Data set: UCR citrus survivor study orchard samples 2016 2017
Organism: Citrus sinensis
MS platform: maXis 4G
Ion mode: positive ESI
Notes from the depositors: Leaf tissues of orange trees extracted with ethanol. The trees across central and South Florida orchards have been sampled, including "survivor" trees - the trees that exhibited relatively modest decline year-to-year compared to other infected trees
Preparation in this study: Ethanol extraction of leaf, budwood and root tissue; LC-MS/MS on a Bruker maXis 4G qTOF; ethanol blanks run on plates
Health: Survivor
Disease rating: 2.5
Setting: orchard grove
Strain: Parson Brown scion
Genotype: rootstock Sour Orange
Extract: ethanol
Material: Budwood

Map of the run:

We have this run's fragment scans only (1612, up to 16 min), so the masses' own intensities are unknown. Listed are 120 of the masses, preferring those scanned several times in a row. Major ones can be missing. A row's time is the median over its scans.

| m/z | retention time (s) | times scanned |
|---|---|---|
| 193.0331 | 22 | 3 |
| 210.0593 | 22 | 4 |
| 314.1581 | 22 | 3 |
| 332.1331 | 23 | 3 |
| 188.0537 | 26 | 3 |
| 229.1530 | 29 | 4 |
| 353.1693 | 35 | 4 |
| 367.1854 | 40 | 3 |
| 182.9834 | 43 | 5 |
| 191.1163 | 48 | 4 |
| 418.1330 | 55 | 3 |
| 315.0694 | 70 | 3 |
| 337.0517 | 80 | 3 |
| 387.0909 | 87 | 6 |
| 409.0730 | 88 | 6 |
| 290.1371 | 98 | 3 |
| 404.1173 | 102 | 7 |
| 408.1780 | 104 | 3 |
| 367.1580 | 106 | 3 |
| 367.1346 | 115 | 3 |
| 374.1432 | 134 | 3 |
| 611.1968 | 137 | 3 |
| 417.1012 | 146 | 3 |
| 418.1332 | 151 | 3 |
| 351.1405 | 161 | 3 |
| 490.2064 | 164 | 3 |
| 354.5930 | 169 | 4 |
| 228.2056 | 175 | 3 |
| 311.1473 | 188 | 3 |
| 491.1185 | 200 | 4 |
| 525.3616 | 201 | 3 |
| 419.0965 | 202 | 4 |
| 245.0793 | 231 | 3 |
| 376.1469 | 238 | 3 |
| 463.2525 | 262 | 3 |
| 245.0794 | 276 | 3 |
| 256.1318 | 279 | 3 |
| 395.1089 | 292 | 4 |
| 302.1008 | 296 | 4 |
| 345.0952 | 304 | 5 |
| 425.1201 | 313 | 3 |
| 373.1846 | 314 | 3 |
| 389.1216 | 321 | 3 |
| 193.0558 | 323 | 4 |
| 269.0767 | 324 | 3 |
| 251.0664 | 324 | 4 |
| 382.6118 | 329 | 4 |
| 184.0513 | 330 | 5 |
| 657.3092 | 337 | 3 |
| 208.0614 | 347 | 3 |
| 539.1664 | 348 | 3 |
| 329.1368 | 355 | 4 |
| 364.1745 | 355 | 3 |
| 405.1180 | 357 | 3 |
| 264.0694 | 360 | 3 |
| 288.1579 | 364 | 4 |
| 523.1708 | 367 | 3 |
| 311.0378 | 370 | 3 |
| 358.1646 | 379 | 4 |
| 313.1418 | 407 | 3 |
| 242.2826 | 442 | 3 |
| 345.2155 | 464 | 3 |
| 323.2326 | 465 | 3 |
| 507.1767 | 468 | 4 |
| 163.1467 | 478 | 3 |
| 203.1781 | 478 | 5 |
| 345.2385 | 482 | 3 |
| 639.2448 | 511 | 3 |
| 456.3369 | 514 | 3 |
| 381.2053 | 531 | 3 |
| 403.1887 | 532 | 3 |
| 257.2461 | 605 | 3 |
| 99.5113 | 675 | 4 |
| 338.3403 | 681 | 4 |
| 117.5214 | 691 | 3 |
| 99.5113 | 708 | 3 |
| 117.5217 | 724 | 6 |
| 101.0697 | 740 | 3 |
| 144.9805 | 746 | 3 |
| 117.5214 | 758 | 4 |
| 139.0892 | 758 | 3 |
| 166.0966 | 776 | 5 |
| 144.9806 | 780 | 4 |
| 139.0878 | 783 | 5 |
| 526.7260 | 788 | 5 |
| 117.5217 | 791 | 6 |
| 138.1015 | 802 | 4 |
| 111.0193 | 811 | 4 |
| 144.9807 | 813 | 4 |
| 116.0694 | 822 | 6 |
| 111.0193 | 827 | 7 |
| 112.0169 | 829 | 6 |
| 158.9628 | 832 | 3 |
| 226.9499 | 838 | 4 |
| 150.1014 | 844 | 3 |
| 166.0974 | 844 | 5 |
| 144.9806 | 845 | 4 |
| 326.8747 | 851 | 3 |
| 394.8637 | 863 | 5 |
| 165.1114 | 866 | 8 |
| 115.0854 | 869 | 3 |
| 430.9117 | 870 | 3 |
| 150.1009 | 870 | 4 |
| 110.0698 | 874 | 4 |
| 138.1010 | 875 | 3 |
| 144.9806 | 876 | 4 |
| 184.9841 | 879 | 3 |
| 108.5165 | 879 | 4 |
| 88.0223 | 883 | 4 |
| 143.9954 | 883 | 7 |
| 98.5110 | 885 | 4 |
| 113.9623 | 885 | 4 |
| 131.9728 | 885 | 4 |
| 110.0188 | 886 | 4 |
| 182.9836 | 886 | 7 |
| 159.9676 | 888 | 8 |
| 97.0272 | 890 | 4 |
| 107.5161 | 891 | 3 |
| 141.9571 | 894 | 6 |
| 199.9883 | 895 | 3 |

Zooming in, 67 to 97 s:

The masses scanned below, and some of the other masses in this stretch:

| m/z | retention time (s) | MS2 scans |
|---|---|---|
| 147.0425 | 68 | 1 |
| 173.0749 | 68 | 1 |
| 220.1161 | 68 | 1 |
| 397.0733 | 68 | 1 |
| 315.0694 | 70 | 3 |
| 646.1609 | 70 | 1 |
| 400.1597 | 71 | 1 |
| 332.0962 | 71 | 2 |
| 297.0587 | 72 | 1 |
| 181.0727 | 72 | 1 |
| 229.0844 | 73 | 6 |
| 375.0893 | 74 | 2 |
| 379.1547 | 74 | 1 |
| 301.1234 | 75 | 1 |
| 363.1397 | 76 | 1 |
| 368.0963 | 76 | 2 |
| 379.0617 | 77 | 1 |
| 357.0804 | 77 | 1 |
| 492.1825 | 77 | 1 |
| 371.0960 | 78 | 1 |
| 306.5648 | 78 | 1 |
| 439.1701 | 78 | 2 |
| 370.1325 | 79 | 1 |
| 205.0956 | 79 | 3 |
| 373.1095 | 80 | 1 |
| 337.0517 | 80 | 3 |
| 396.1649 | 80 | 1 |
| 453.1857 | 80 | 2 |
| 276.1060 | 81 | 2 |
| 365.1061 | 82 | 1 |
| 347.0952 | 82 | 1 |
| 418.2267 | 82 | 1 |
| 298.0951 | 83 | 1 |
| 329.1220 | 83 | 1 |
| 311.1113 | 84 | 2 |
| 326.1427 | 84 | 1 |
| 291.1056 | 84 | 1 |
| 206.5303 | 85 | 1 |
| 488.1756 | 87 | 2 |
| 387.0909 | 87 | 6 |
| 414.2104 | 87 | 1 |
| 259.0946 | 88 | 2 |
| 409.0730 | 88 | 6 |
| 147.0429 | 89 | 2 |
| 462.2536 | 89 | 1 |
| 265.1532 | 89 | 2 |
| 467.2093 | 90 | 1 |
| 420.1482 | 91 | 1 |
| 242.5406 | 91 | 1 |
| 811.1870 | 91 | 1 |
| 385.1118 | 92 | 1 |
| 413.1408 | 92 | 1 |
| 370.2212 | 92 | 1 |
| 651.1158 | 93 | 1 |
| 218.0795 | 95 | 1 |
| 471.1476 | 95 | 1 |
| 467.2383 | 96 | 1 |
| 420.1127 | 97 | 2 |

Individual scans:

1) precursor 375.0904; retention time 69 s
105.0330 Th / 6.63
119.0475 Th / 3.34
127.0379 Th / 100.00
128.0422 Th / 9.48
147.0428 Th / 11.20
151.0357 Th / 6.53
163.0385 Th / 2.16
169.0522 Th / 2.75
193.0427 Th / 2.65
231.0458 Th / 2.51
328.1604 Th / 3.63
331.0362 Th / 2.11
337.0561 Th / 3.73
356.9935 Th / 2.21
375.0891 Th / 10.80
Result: Ion C15H19O11+, likely [M+H]+ of C15H18O11; structure open. A better scan would help confirm this. Confidence 0.74.
Peak assignments: 105.0330 = C7H5O+; 127.0379 = C6H7O3+; 147.0428 = C9H7O2+; 375.0891 = C15H19O11+ precursor

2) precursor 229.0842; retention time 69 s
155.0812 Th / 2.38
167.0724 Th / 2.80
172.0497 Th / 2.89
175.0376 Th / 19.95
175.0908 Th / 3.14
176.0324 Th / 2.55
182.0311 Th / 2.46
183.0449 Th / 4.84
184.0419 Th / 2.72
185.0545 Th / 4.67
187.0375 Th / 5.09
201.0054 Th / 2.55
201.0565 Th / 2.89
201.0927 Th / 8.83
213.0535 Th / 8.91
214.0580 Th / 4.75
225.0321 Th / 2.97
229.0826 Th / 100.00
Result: Ion formula C14H13O3+; adduct and structure open.

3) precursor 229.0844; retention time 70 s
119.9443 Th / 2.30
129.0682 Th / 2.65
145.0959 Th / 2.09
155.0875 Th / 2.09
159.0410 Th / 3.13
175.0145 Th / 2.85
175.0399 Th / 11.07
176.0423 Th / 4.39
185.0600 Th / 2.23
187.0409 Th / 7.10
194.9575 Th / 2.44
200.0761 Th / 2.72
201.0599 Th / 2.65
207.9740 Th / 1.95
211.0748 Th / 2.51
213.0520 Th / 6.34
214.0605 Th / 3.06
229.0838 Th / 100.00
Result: Ion formula C14H13O3+; adduct and structure open.

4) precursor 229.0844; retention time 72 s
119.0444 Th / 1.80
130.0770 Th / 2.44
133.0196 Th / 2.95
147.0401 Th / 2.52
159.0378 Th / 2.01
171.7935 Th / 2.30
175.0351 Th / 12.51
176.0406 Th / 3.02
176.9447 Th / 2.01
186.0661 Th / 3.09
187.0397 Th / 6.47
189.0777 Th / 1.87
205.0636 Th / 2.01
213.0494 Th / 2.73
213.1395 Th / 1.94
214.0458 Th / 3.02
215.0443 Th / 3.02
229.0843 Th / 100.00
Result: Tentative composition C14H13O3+.

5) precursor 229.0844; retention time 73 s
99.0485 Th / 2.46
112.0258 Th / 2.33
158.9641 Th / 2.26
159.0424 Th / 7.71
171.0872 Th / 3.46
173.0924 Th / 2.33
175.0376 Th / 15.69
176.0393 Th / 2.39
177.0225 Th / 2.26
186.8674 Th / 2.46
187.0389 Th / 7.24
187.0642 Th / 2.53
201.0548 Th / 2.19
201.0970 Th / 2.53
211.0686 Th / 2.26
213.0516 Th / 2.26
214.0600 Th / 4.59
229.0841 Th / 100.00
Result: Ion formula C14H13O3+; adduct and structure open.

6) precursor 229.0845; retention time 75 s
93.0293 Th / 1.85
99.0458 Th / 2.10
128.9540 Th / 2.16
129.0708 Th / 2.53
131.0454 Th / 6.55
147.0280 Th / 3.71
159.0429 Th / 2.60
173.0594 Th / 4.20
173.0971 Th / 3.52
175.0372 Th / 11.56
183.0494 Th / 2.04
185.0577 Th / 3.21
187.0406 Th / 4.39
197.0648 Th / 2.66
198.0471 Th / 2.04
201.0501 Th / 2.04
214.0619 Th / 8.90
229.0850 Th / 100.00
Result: Ion formula C14H13O3+; adduct and structure open.

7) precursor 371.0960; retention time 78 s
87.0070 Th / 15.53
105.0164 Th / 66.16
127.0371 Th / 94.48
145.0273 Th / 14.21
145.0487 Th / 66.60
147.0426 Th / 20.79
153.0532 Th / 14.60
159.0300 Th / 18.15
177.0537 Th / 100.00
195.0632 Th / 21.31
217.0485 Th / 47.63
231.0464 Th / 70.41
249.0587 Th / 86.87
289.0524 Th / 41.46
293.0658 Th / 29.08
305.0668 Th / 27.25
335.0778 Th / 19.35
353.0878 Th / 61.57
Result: Tentative composition C16H19O10+. This ion alone may not settle the call. Confidence 0.66.
Peak assignments: 87.0070 = C3H3O3+; 105.0164 = C3H5O4+; 127.0371 = C6H7O3+; 145.0273 = C9H5O2+; 145.0487 = C6H9O4+; 147.0426 = C9H7O2+; 153.0532 = C8H9O3+; 177.0537 = C10H9O3+; 195.0632 = C10H11O4+; 217.0485 = C12H9O4+; 231.0464 = C9H11O7+; 249.0587 = C9H13O8+; 289.0524 = C11H13O9+ (loss of C5H6O); 293.0658 = C14H13O7+ (loss of C2H6O3)

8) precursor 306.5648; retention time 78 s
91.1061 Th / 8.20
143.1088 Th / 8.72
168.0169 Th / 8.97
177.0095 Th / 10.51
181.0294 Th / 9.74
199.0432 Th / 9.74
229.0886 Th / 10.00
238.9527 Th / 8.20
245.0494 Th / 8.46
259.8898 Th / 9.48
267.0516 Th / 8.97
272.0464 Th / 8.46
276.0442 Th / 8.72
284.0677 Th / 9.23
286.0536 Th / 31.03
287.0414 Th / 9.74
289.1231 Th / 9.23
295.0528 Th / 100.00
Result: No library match. No formula scored well.

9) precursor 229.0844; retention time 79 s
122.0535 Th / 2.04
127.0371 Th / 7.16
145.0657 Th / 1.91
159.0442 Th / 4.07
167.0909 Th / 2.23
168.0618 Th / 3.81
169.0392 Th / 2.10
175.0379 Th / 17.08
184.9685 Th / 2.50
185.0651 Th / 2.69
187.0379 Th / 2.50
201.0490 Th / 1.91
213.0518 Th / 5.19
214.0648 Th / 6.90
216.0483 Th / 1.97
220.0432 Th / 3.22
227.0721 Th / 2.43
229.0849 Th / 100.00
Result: Ion formula C14H13O3+; adduct and structure open.

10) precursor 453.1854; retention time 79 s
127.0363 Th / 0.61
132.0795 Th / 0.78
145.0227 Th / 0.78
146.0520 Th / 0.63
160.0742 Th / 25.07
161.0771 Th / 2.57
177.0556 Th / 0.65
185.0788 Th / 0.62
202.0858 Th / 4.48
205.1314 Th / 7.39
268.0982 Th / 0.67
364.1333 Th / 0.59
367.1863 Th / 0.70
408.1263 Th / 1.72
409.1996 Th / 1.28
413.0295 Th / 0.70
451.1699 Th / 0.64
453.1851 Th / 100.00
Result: Ion C21H29N2O9+, likely [M+H]+ of C21H28N2O9; structure open. Confidence 0.95.
Peak assignments: 160.0742 = C10H10NO+; 202.0858 = C12H12NO2+; 205.1314 = C12H17N2O+; 408.1263 = C19H22NO9+ (loss of C2H7N); 453.1851 = C21H29N2O9+ precursor
Ranked candidates for C21H28N2O9 [M+H]+: CN(C)CCc1c[nH]c2ccc(OC3OC(COC(=O)CC(=O)O)C(O)C(O)C3O)cc12 (in silico) (0.12); CN(C)CCc1c[nH]c2cccc(OC3OC(COC(=O)CC(=O)O)C(O)C(O)C3O)c12 (in silico) (0.06); none of these (0.82)

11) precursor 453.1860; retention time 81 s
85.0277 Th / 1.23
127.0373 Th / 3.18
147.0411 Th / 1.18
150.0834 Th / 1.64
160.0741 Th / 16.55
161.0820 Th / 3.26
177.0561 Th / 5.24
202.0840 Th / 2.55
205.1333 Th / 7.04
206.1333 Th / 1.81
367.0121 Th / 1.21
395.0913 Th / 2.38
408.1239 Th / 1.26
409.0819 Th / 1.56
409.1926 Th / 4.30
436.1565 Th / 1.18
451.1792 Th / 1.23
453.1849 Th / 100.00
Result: Ion C21H29N2O9+, likely [M+H]+ of C21H28N2O9; structure open. A better scan would help confirm this. Confidence 0.90.
Peak assignments: 85.0277 = C4H5O2+; 127.0373 = C6H7O3+; 160.0741 = C10H10NO+; 202.0840 = C12H12NO2+; 205.1333 = C12H17N2O+; 408.1239 = C19H22NO9+ (loss of C2H7N); 409.1926 = C20H29N2O7+ (loss of CO2); 436.1565 = C21H26NO9+ (loss of NH3); 453.1849 = C21H29N2O9+ precursor
Ranked candidates for C21H28N2O9 [M+H]+: CN(C)CCc1c[nH]c2ccc(OC3OC(COC(=O)CC(=O)O)C(O)C(O)C3O)cc12 (in silico) (0.10); CN(C)CCc1c[nH]c2cccc(OC3OC(COC(=O)CC(=O)O)C(O)C(O)C3O)c12 (in silico) (0.05); none of these (0.85)

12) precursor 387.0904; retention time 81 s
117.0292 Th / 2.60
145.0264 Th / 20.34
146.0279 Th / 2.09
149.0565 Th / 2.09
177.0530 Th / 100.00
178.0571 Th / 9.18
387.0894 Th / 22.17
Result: Tentatively O-Feruloylgalactaric acid, COc1cc(C=CC(=O)OC(C(=O)O)C(O)C(O)C(O)C(=O)O)ccc1O (C16H18O11, [M+H]+). Confidence 0.50.
Peak assignments: 145.0264 = C9H5O2+; 177.0530 = C10H9O3+; 387.0894 = C16H19O11+ precursor
Ranked candidates for C16H18O11 [M+H]+: O-Feruloylgalactaric acid, COc1cc(C=CC(=O)OC(C(=O)O)C(O)C(O)C(O)C(=O)O)ccc1O (0.50); none of these (0.50)

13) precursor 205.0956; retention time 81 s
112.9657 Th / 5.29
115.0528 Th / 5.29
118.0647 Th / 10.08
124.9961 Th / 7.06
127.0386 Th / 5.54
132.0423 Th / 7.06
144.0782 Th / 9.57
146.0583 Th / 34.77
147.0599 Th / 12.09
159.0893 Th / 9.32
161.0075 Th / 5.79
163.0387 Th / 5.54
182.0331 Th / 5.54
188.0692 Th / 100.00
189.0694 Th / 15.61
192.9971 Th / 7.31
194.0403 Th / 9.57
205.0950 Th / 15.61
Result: Likely Tryptophan, NC(Cc1c[nH]c2ccccc12)C(=O)O (C11H12N2O2, [M+H]+). Confidence 0.72. Likely class: Indoles and derivatives. A better scan would help confirm this.
Peak assignments: 115.0528 = C9H7+ (loss of C2H6N2O2); 118.0647 = C8H8N+ (*c1c[nH]c2ccccc12); 132.0423 = C8H6NO+ (loss of C3H7NO); 144.0782 = C10H10N+ (loss of CH3NO2); 146.0583 = C9H8NO+ (loss of C2H5NO); 159.0893 = C10H11N2+ tryptophan immonium; 188.0692 = C11H10NO2+ (loss of NH3); 205.0950 = C11H13N2O2+ precursor
Ranked candidates for C11H12N2O2 [M+H]+: Tryptophan, NC(Cc1c[nH]c2ccccc12)C(=O)O (0.72); none of these (0.28)

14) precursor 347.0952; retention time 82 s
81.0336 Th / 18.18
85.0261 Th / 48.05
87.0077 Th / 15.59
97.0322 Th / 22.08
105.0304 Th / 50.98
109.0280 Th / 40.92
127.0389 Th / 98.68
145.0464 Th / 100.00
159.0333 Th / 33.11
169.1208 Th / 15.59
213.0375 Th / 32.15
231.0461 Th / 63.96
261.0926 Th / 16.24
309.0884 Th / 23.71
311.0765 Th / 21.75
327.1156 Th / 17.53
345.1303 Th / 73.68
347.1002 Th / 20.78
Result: Tentative composition C14H19O10+. A better scan would help confirm this.

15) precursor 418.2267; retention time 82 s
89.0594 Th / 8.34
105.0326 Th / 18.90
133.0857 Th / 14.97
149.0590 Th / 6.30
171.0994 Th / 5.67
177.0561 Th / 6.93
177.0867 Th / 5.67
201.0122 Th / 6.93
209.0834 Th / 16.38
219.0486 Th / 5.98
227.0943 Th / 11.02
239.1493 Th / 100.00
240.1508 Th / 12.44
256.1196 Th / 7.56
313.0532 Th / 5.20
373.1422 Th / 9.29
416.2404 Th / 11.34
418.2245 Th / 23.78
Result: Ion formula C16H36NO11+; adduct and structure open. A better scan would help confirm this. Confidence 0.97.
Peak assignments: 89.0594 = C4H9O2+; 105.0326 = C7H5O+; 133.0857 = C6H13O3+; 149.0590 = C9H9O2+; 171.0994 = C9H15O3+; 219.0486 = C8H11O7+; 418.2245 = C16H36NO11+ precursor

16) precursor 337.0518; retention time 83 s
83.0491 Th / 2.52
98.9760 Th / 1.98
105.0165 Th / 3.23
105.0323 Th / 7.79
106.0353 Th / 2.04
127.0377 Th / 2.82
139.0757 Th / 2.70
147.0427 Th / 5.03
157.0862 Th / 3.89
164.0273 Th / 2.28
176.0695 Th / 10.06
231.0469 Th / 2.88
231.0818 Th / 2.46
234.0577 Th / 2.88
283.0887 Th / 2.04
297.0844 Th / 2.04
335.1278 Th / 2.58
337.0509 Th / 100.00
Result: Ion formula C13H14NaO9+; adduct and structure open. This ion alone may not settle the call.

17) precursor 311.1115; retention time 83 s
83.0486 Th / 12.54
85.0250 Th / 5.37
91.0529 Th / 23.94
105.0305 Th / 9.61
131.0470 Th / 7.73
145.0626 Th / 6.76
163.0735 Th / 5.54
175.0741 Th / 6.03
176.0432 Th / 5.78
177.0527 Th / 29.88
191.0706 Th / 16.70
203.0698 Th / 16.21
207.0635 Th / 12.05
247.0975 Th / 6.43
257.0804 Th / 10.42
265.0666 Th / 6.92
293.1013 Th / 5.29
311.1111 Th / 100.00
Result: Tentative composition C15H19O7+. Confidence 0.59.
Peak assignments: 83.0486 = C5H7O+; 91.0529 = C7H7+; 131.0470 = C9H7O+; 145.0626 = C10H9O+; 163.0735 = C10H11O2+; 175.0741 = C11H11O2+; 177.0527 = C10H9O3+; 203.0698 = C12H11O3+; 207.0635 = C11H11O4+; 257.0804 = C15H13O4+ (loss of 3 H2O); 265.0666 = C13H13O6+ (loss of C2H6O); 293.1013 = C15H17O6+ (loss of H2O); 311.1111 = C15H19O7+ precursor

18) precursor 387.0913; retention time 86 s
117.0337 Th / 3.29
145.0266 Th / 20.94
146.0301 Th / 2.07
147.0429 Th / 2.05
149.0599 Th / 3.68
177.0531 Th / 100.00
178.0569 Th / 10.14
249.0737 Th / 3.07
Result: Tentatively O-Feruloylgalactaric acid, COc1cc(C=CC(=O)OC(C(=O)O)C(O)C(O)C(O)C(=O)O)ccc1O (C16H18O11, [M+H]+). Confidence 0.50.
Peak assignments: 145.0266 = C9H5O2+; 177.0531 = C10H9O3+
Ranked candidates for C16H18O11 [M+H]+: O-Feruloylgalactaric acid, COc1cc(C=CC(=O)OC(C(=O)O)C(O)C(O)C(O)C(=O)O)ccc1O (0.50); none of these (0.50)

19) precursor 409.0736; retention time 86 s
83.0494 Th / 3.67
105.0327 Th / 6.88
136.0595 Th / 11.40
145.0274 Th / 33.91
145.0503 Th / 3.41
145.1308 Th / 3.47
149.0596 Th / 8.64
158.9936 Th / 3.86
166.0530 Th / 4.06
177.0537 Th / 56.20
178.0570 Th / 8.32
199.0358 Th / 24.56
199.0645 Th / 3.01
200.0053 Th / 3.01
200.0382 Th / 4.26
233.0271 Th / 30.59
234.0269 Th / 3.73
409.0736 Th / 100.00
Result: Comes out with scan 12, and the two masses fit one molecule, C16H18O11, as [M+H]+ there and [M+Na]+ here. Likely O-Feruloylgalactaric acid, COc1cc(C=CC(=O)OC(C(=O)O)C(O)C(O)C(O)C(=O)O)ccc1O (C16H18O11, [M+Na]+). Confidence 0.81.
Peak assignments: 83.0494 = C5H7O+; 105.0327 = C7H5O+; 145.0274 = C9H5O2+; 149.0596 = C9H9O2+ (*C=Cc1ccc(O)c(OC)c1); 177.0537 = C10H9O3+ feruloyl acylium; 233.0271 = C8H9O8+; 409.0736 = C16H18NaO11+ precursor
Ranked candidates for C16H18O11 [M+Na]+: O-Feruloylgalactaric acid, COc1cc(C=CC(=O)OC(C(=O)O)C(O)C(O)C(O)C(=O)O)ccc1O (0.81); none of these (0.19)

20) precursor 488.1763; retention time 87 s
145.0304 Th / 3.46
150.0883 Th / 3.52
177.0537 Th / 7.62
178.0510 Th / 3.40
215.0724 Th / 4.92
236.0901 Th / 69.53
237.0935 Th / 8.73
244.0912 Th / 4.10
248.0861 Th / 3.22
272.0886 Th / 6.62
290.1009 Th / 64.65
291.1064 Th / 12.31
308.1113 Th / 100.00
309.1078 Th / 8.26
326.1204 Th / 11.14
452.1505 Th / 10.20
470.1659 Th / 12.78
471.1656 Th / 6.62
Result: Tentative composition C21H30NO12+. A better scan would help confirm this. Confidence 0.80.
Peak assignments: 177.0537 = C10H9O3+; 236.0901 = C12H14NO4+; 290.1009 = C15H16NO5+; 308.1113 = C15H18NO6+; 309.1078 = C19H17O4+; 326.1204 = C15H20NO7+; 452.1505 = C21H26NO10+ (loss of 2 H2O); 470.1659 = C21H28NO11+ (loss of H2O)

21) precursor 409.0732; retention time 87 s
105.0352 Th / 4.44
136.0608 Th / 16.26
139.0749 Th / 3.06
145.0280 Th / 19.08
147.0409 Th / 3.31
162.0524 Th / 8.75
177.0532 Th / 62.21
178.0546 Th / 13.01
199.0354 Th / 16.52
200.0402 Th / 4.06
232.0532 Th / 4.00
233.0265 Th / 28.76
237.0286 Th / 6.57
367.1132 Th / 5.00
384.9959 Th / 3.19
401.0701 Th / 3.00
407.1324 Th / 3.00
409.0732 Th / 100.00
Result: Elutes with scan 12, and together they fit one molecule, C16H18O11, as [M+H]+ there and [M+Na]+ here. Likely O-Feruloylgalactaric acid, COc1cc(C=CC(=O)OC(C(=O)O)C(O)C(O)C(O)C(=O)O)ccc1O (C16H18O11, [M+Na]+). Confidence 0.79.
Peak assignments: 139.0749 = C8H11O2+; 145.0280 = C9H5O2+; 147.0409 = C7H8NaO2+; 177.0532 = C10H9O3+ feruloyl acylium; 199.0354 = C10H8NaO3+; 409.0732 = C16H18NaO11+ precursor
Ranked candidates for C16H18O11 [M+Na]+: O-Feruloylgalactaric acid, COc1cc(C=CC(=O)OC(C(=O)O)C(O)C(O)C(O)C(=O)O)ccc1O (0.79); none of these (0.21)

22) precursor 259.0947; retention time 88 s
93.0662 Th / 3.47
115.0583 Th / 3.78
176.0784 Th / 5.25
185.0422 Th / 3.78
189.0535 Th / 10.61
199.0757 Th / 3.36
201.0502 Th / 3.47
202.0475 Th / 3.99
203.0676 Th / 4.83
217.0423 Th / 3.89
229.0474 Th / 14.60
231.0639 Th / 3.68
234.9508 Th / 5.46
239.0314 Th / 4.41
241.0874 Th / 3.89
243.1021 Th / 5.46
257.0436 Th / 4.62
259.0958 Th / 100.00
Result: Ion formula C15H15O4+; adduct and structure open.

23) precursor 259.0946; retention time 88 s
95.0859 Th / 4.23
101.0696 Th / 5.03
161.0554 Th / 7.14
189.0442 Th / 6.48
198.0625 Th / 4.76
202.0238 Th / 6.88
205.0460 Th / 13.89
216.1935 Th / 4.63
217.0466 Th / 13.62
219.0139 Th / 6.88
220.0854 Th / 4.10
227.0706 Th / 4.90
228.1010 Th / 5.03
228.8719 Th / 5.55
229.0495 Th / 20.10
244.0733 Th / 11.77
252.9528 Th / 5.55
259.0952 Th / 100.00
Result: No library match. No formula scored well. Mass differences fit C3H6 to 217.0466. Low-mass fragments fit 101.0696 C4H9N2O+, 95.0859 C7H11+.

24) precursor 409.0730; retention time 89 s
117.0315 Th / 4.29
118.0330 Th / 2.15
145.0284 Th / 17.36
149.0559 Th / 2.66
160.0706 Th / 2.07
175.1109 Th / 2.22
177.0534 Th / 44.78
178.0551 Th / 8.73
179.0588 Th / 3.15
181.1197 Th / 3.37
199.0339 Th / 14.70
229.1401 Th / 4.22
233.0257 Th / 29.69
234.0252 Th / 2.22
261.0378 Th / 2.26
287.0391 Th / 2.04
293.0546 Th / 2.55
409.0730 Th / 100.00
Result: Comes out with scan 12, and together they fit one molecule, C16H18O11, as [M+H]+ there and [M+Na]+ here. Likely O-Feruloylgalactaric acid, COc1cc(C=CC(=O)OC(C(=O)O)C(O)C(O)C(O)C(=O)O)ccc1O (C16H18O11, [M+Na]+). Confidence 0.82. Likely class: Organooxygen compounds.
Peak assignments: 145.0284 = C9H5O2+; 149.0559 = C7H10NaO2+; 175.1109 = C12H15O+; 177.0534 = C10H9O3+ feruloyl acylium; 199.0339 = C10H8NaO3+; 261.0378 = C13H9O6+; 287.0391 = C11H11O9+; 409.0730 = C16H18NaO11+ precursor
Ranked candidates for C16H18O11 [M+Na]+: O-Feruloylgalactaric acid, COc1cc(C=CC(=O)OC(C(=O)O)C(O)C(O)C(O)C(=O)O)ccc1O (0.82); none of these (0.18)

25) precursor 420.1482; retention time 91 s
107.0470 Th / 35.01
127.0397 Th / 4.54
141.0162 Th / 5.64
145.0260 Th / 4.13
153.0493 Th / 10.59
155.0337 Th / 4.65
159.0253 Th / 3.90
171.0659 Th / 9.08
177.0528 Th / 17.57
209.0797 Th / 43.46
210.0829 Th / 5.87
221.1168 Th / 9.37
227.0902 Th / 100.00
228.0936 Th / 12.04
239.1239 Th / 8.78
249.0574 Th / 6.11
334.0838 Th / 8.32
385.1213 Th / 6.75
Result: Ion C17H26NO11+, likely [M+NH4]+ of C17H22O11; structure open. Confidence 0.92.
Peak assignments: 107.0470 = C7H7O+; 141.0162 = C6H5O4+; 145.0260 = C9H5O2+; 155.0337 = C7H7O4+; 177.0528 = C10H9O3+; 209.0797 = C11H13O4+; 221.1168 = C13H17O3+; 227.0902 = C11H15O5+; 239.1239 = C13H19O4+; 249.0574 = C9H13O8+

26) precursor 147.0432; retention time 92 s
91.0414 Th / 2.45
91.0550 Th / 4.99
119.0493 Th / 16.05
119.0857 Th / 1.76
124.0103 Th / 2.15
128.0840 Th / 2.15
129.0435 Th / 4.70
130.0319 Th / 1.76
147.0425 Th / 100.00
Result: Ion formula C9H7O2+; adduct and structure open.

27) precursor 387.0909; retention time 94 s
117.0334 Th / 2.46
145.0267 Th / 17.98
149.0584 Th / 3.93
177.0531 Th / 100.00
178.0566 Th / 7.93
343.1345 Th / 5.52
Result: Comes out with scan 19, and together they fit one molecule, C16H18O11, as [M+Na]+ there and [M+H]+ here. Tentatively O-Feruloylgalactaric acid, COc1cc(C=CC(=O)OC(C(=O)O)C(O)C(O)C(O)C(=O)O)ccc1O (C16H18O11, [M+H]+). Confidence 0.50.
Peak assignments: 145.0267 = C9H5O2+; 177.0531 = C10H9O3+
Ranked candidates for C16H18O11 [M+H]+: O-Feruloylgalactaric acid, COc1cc(C=CC(=O)OC(C(=O)O)C(O)C(O)C(O)C(=O)O)ccc1O (0.50); none of these (0.50)

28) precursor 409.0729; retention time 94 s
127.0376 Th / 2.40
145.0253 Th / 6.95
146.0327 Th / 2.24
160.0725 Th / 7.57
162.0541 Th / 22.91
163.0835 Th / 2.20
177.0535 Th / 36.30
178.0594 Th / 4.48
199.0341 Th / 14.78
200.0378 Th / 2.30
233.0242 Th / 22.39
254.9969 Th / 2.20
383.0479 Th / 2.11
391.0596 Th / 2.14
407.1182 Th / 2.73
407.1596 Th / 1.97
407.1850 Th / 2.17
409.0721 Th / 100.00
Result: This mass peaks at the same time as that of scan 12, and together they fit one molecule, C16H18O11, as [M+H]+ there and [M+Na]+ here. Likely O-Feruloylgalactaric acid, COc1cc(C=CC(=O)OC(C(=O)O)C(O)C(O)C(O)C(=O)O)ccc1O (C16H18O11, [M+Na]+). Confidence 0.80.
Peak assignments: 127.0376 = C6H7O3+; 145.0253 = C7H6NaO2+; 177.0535 = C10H9O3+ feruloyl acylium; 199.0341 = C10H8NaO3+; 233.0242 = C6H10NaO8+; 254.9969 = C6H7O11+; 391.0596 = C16H16NaO10+ (loss of H2O); 409.0721 = C16H18NaO11+ precursor
Ranked candidates for C16H18O11 [M+Na]+: O-Feruloylgalactaric acid, COc1cc(C=CC(=O)OC(C(=O)O)C(O)C(O)C(O)C(=O)O)ccc1O (0.80); none of these (0.20)

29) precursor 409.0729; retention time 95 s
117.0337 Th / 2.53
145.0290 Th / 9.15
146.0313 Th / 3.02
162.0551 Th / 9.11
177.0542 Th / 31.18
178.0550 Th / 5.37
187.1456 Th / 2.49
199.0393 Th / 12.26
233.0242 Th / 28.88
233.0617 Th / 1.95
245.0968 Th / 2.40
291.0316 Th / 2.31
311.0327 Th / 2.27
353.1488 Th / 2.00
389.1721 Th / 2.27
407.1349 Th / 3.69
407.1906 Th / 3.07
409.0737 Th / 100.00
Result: This mass peaks at the same time as that of scan 12, and together they fit one molecule, C16H18O11, as [M+H]+ there and [M+Na]+ here. The ion is then C16H18NaO11+.
Peak assignments: 117.0337 = C8H5O+; 177.0542 = C10H9O3+; 233.0242 = C6H10NaO8+; 311.0327 = C11H12NaO9+ (loss of C5H6O2); 409.0737 = C16H18NaO11+ precursor
Ranked candidates for C16H18O11 [M+Na]+: O-Feruloylgalactaric acid, COc1cc(C=CC(=O)OC(C(=O)O)C(O)C(O)C(O)C(=O)O)ccc1O (0.15); none of these (0.85)

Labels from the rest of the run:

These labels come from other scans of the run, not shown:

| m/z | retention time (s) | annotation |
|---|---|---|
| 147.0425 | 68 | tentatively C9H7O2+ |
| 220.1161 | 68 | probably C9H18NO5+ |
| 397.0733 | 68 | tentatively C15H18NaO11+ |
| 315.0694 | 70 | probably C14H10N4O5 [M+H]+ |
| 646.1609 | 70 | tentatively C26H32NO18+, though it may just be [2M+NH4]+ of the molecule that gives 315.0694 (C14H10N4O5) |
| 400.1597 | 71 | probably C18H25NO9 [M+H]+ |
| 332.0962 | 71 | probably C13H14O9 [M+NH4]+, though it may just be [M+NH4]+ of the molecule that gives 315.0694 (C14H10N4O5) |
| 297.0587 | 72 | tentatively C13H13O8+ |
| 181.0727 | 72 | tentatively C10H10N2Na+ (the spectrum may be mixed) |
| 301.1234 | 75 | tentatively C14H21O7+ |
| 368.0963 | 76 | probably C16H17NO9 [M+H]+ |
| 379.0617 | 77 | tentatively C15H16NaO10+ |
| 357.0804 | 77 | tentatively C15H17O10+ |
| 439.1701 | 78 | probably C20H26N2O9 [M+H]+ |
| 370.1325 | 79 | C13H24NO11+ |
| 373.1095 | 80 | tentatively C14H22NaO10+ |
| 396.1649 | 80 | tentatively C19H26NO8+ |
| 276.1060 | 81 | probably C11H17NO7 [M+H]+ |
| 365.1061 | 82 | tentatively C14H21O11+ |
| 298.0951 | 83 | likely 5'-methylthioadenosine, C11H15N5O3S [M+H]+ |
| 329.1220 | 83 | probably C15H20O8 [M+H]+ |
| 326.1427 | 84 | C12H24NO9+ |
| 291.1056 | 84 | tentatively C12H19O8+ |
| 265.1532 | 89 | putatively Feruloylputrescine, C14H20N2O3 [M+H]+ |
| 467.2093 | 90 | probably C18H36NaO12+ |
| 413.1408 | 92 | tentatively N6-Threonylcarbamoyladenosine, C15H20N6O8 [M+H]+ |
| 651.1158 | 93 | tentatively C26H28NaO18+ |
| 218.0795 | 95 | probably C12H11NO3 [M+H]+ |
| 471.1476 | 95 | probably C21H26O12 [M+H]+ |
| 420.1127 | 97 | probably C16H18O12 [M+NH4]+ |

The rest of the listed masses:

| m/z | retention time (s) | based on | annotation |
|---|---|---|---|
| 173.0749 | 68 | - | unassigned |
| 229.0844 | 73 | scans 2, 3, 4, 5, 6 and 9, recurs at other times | probably C14H13O3+ (perhaps background, or a peak's tail) |
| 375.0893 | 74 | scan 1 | probably C15H18O11 [M+H]+ |
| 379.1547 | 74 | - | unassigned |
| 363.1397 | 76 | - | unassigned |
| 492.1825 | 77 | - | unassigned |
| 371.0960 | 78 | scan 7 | tentatively C16H19O10+ |
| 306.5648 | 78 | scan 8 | unassigned |
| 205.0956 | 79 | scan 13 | likely Tryptophan, C11H12N2O2 [M+H]+ |
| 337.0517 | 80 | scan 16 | probably C13H14NaO9+ |
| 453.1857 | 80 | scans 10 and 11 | probably C21H28N2O9 [M+H]+ |
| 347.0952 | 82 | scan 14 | tentatively C14H19O10+ |
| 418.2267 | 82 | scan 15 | probably C16H36NO11+ |
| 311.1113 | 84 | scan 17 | tentatively C15H19O7+ |
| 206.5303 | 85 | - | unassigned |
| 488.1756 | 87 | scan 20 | tentatively C21H30NO12+ |
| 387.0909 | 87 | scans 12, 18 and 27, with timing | probably [M+H]+ of the molecule that gives 409.0730 (likely O-Feruloylgalactaric acid) |
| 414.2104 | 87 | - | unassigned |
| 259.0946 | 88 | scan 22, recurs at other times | probably C15H15O4+ (perhaps background, or a peak's tail) |
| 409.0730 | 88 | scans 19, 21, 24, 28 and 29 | likely O-Feruloylgalactaric acid, C16H18O11 [M+Na]+ |
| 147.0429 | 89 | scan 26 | probably C9H7O2+ |
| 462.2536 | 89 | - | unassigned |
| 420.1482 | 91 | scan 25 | probably C17H22O11 [M+NH4]+ |
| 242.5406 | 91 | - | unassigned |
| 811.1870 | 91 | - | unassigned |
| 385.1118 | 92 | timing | probably [M+H-H2O]+ of the molecule that gives 420.1482 (C17H22O11) |
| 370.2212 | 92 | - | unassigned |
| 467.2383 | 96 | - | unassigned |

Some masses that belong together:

- At 88 s, 2 masses probably come from one molecule, likely O-Feruloylgalactaric acid (C16H18O11): 409.0730 [M+Na]+ and 387.0909 [M+H]+.
- At 91 s, 2 masses probably come from one molecule, C17H22O11: 420.1482 [M+NH4]+ and 385.1118 [M+H-H2O]+.